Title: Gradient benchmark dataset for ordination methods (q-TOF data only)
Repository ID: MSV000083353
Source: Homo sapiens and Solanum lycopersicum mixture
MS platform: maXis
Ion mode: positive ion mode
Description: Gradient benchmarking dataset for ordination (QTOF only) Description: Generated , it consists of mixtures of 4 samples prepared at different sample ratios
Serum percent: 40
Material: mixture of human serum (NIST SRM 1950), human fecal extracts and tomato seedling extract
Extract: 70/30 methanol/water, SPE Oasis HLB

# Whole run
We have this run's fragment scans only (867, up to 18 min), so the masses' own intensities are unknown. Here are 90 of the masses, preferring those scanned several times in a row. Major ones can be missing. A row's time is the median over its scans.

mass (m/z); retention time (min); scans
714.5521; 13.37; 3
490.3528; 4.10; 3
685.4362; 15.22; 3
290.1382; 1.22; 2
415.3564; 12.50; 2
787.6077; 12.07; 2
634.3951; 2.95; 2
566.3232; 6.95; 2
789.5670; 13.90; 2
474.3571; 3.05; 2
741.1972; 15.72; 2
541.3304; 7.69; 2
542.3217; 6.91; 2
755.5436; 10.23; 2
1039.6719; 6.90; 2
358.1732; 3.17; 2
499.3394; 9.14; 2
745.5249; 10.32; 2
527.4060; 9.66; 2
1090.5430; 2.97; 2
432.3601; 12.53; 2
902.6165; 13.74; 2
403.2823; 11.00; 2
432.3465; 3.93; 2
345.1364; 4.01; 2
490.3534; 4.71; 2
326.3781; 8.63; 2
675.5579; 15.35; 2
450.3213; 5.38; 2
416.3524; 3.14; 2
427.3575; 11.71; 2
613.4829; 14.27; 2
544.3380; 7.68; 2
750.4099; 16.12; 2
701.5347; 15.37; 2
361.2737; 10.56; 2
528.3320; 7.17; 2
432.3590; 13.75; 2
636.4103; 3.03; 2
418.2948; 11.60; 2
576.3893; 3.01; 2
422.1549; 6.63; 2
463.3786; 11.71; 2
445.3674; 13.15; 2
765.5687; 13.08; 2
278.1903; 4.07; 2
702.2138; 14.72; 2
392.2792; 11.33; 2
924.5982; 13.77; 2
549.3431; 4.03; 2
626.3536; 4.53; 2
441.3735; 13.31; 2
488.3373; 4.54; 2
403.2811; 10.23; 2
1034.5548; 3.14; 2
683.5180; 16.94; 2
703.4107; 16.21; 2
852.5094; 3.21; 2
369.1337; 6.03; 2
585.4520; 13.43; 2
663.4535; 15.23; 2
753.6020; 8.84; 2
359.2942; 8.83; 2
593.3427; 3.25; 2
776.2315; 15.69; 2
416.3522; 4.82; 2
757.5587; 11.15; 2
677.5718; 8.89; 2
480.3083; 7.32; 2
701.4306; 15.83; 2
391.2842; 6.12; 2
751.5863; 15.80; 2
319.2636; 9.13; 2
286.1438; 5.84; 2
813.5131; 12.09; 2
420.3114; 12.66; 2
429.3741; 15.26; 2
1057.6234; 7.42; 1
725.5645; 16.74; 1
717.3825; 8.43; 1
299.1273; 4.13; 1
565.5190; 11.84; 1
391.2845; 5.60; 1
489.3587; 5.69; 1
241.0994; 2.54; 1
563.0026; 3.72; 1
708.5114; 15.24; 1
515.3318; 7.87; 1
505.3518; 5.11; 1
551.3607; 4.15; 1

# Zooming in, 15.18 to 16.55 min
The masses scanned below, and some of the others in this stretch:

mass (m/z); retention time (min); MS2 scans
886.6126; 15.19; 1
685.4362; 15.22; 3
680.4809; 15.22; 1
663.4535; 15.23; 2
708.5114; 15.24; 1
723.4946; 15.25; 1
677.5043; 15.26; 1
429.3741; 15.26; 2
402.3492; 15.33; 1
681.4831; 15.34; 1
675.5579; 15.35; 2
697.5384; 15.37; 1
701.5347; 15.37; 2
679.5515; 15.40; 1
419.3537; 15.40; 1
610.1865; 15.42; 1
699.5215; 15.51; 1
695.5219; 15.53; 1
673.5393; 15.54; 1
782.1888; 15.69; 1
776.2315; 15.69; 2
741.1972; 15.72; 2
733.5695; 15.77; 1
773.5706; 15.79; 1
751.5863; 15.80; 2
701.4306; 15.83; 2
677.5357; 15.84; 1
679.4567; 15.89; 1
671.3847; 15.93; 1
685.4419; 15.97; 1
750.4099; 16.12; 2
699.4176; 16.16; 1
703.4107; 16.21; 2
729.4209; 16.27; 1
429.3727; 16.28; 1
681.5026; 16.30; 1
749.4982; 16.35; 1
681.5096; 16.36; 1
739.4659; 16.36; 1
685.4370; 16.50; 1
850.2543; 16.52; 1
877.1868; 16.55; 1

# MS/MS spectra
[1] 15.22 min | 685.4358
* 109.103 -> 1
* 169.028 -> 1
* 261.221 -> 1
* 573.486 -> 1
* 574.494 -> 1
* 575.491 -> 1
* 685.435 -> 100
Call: Ion formula C42H63NaO4P+; adduct and structure open. Another ion of the same compound would help confirm this.

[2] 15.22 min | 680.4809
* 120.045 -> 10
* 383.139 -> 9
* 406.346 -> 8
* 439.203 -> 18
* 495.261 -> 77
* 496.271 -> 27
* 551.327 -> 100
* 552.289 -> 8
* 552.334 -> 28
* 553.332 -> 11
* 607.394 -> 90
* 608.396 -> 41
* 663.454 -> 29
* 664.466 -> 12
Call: Likely Tris(2,4-di-tert-butylphenyl)phosphate, CC(C)(C)c1ccc(OP(=O)(Oc2ccc(C(C)(C)C)cc2C(C)(C)C)Oc2ccc(C(C)(C)C)cc2C(C)(C)C)c(C(C)(C)C)c1 (C42H63O4P, [M+NH4]+).
Ranked candidates for C42H63O4P [M+NH4]+:
Tris(2,4-di-tert-butylphenyl)phosphate, CC(C)(C)c1ccc(OP(=O)(Oc2ccc(C(C)(C)C)cc2C(C)(C)C)Oc2ccc(C(C)(C)C)cc2C(C)(C)C)c(C(C)(C)C)c1 (79%)
other (21%)
Peaks:
383.139 C22H24O4P+
439.203 C26H32O4P+
496.271 C30H41O4P+•
551.327 C34H48O4P+
552.334 C34H49O4P+•
607.394 C38H56O4P+ (loss of C4H11N)
663.454 C42H64O4P+ (loss of NH3)

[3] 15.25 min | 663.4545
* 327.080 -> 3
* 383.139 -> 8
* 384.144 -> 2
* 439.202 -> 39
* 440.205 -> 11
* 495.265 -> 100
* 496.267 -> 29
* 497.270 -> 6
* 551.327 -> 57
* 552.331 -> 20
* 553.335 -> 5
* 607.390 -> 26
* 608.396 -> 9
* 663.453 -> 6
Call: Elutes with scan 2, and the two masses fit one molecule, C42H63O4P, as [M+NH4]+ there and [M+H]+ here. [M+H]+ of Tris(2,4-di-tert-butylphenyl)phosphate (C42H63O4P); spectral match. CC(C)(C)c1ccc(OP(=O)(Oc2ccc(C(C)(C)C)cc2C(C)(C)C)Oc2ccc(C(C)(C)C)cc2C(C)(C)C)c(C(C)(C)C)c1.
Peaks:
383.139 C22H24O4P+
439.202 C26H32O4P+
495.265 C30H40O4P+
551.327 C34H48O4P+
607.390 C38H56O4P+ (loss of C4H8)
663.453 precursor

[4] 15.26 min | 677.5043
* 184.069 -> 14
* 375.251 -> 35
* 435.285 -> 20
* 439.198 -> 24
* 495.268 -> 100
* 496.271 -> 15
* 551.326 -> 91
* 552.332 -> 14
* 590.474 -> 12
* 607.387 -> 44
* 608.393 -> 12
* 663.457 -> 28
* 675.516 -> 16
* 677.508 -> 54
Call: Ion formula probably C37H70N2NaO7+. Another ion of the same compound would help confirm this. Much of the strong signal is not assigned to this ion.

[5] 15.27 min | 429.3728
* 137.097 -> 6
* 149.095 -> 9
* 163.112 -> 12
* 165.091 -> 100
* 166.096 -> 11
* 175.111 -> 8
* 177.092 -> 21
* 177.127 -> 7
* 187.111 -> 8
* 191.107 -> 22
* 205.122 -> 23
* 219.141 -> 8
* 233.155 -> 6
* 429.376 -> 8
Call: C29H49O2+; most likely C29H48O2 as [M+H]+. No structure assigned.
Peaks:
149.095 C10H13O+
163.112 C11H15O+
165.091 C10H13O2+
177.127 C12H17O+
187.111 C13H15O+
191.107 C12H15O2+
205.122 C13H17O2+
429.376 precursor

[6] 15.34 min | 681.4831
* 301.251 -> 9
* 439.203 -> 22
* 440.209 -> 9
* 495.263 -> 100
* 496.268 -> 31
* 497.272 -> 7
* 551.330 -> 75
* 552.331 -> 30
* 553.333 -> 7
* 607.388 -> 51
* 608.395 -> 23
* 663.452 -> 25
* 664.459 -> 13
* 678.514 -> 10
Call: Likely Tris(2,4-di-tert-butylphenyl)phosphate, CC(C)(C)c1ccc(OP(=O)(Oc2ccc(C(C)(C)C)cc2C(C)(C)C)Oc2ccc(C(C)(C)C)cc2C(C)(C)C)c(C(C)(C)C)c1 (C42H63O4P, [M+NH4]+). The selected precursor is its M+1 isotope peak.

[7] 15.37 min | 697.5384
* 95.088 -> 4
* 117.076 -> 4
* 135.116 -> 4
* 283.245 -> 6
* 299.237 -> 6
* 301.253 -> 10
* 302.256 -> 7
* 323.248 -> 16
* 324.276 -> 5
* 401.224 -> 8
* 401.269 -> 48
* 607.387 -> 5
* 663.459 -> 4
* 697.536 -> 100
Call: C42H74NaO6+; most likely C42H74O6 as [M+Na]+. No structure assigned. Another ion of the same compound would help confirm this.
Peaks:
135.116 C10H15+
299.237 C21H31O+
301.253 C21H33O+
401.269 C25H37O4+
697.536 precursor

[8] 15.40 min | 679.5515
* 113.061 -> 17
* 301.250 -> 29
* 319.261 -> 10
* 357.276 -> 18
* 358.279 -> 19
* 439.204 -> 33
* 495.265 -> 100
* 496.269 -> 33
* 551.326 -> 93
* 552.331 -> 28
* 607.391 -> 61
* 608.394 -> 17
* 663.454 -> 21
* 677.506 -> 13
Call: Small ions: 113.061 C6H9O2+.

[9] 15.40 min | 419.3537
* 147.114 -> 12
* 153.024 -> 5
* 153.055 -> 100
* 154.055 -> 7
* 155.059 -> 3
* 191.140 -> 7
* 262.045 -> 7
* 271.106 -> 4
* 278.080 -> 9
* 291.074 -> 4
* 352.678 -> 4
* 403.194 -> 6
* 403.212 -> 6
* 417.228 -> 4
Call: C27H47O3+; most likely C27H46O3 as [M+H]+. No structure assigned. A better scan would help confirm this.
Ranked candidates for C27H46O3 [M+H]+:
CCCCCCCCCCCCCCCCCCCCC1=CC(=O)C=C(OC)C1=O (in silico) (7%)
COc1c(O)cc(O)cc1CCC(C)CCCC(C)CCCC(C)CCC=C(C)C (3%)
other (90%)
Peaks:
153.055 C8H9O3+

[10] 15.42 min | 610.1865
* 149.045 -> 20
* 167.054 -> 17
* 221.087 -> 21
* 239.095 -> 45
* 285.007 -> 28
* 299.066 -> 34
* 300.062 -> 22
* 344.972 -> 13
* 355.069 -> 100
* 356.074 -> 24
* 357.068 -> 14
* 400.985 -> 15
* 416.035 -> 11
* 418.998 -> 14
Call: Likely siloxane background ion. A better scan would help confirm this.

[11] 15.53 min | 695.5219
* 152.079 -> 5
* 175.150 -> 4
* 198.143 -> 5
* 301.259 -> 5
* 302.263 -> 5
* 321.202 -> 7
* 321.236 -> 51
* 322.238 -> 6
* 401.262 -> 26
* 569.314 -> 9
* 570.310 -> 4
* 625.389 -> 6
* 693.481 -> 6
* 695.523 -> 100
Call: Ion formula C42H72NaO6+; adduct and structure open. Another ion of the same compound would help confirm this.

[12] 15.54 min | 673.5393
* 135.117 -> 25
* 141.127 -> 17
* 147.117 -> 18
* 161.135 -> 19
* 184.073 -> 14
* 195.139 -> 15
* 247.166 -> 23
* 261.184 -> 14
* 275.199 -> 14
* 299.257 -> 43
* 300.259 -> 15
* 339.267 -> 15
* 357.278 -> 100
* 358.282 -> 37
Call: [M+H]+ of C42H72O6; a weak lead is CCCCCCCCC=CCCCCCCCC(=O)OC1CCC2(C)C(C1)CC(O)C1C2CC(O)C2(C)C(C(C)CCC(=O)O)CCC12 or something close to it.
Peaks:
135.117 C10H15+
141.127 C9H17O+
147.117 C11H15+
195.139 C12H19O2+
261.184 C17H25O2+
275.199 C18H27O2+
299.257 C18H35O3+
339.267 C24H35O+
357.278 C24H37O2+

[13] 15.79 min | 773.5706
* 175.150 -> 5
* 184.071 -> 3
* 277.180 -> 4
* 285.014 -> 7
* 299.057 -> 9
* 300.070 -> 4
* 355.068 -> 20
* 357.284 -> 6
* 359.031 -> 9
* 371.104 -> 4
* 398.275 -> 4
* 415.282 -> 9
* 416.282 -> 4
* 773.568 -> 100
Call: Ion formula probably C48H78NaO6+. Another ion of the same compound would help confirm this.

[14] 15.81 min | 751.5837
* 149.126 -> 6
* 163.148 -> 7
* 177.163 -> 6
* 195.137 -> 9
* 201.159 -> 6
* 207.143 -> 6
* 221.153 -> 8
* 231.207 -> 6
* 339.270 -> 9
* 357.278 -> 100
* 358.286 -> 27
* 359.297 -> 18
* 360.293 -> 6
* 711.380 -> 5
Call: Ion formula probably C48H79O6+. A better scan would help confirm this.
Peaks:
163.148 C12H19+
177.163 C13H21+
195.137 C12H19O2+
221.153 C14H21O2+
357.278 C24H37O2+
358.286 C24H38O2+•

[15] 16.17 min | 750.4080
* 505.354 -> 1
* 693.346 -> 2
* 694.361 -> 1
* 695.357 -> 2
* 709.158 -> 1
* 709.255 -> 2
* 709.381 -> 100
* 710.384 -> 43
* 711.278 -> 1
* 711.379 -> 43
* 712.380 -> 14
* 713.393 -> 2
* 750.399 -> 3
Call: Tentative formulas, best first: C39H60NO13+, score 0.20.

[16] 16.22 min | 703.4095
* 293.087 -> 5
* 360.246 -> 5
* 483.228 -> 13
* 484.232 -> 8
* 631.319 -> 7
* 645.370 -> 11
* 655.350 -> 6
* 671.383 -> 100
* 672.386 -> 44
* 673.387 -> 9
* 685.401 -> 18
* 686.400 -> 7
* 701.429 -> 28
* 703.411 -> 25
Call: Precursor loses H2O to 685.401, CH4O to 671.383.

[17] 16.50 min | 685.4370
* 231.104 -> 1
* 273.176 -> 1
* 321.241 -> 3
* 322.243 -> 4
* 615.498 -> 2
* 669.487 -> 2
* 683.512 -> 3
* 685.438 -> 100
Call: Ion formula probably C42H63NaO4P+. Another ion of the same compound would help confirm this.

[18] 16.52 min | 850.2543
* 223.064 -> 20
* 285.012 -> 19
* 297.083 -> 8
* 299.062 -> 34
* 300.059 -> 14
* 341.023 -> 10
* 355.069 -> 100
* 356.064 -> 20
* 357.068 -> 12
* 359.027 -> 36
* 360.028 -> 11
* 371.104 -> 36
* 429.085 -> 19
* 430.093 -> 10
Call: Likely siloxane background ion.

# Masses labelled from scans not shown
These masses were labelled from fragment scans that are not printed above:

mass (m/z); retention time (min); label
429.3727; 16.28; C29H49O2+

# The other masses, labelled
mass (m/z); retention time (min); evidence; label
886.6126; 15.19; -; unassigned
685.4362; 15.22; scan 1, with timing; probably [M+Na]+ of the molecule that gives 663.4535 (putatively Tris(2,4-di-tert-butylphenyl)phosphate), usually a lab contaminant
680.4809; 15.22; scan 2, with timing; probably [M+NH4]+ of the molecule that gives 663.4535 (putatively Tris(2,4-di-tert-butylphenyl)phosphate), usually a lab contaminant
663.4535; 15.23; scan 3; putatively Tris(2,4-di-tert-butylphenyl)phosphate, C42H63O4P [M+H]+, usually a lab contaminant
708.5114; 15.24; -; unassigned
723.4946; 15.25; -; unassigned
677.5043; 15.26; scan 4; tentatively C37H70N2NaO7+ (the spectrum may be mixed)
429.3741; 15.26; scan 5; probably C29H48O2 [M+H]+
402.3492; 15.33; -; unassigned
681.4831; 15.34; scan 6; perhaps an isotope peak of C42H67NO4P+
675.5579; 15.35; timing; probably [M+H]+ of the molecule that gives 697.5384 (C42H74O6)
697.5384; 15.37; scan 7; probably C42H74O6 [M+Na]+
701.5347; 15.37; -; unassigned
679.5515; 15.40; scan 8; unassigned
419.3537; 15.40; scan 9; probably C27H46O3 [M+H]+
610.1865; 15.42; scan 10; probably a siloxane background ion
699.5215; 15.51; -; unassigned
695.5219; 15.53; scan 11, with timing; probably [M+Na]+ of the molecule that gives 673.5393 (C42H72O6)
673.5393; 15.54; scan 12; tentatively CCCCCCCCC=CCCCCCCCC(=O)OC1CCC2(C)C(C1)CC(O)C1C2CC(O)C2(C)C(C(C)CCC(=O)O)CCC12 or an isomer, C42H72O6 [M+H]+
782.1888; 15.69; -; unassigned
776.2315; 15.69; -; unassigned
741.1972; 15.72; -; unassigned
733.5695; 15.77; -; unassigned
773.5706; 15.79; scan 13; tentatively C48H78NaO6+
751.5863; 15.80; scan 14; tentatively C48H79O6+
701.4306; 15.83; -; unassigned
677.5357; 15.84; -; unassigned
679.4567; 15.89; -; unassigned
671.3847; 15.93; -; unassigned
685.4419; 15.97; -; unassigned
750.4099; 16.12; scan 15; unassigned
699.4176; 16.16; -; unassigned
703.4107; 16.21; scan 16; unassigned
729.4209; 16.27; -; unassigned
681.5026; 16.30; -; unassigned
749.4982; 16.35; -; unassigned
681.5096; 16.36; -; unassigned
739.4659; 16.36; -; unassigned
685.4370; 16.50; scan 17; tentatively C42H63NaO4P+
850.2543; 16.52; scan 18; probably a siloxane background ion
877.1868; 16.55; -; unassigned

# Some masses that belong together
- At 15.23 min, 3 masses probably come from one molecule, putatively Tris(2,4-di-tert-butylphenyl)phosphate (C42H63O4P), usually a lab contaminant: 663.4535 [M+H]+, 685.4362 [M+Na]+ and 680.4809 [M+NH4]+.
- At 15.37 min, 2 masses probably come from one molecule, C42H74O6: 697.5384 [M+Na]+ and 675.5579 [M+H]+.
- At 15.54 min, 2 masses probably come from one molecule, tentatively CCCCCCCCC=CCCCCCCCC(=O)OC1CCC2(C)C(C1)CC(O)C1C2CC(O)C2(C)C(C(C)CCC(=O)O)CCC12 or an isomer (C42H72O6): 673.5393 [M+H]+ and 695.5219 [M+Na]+.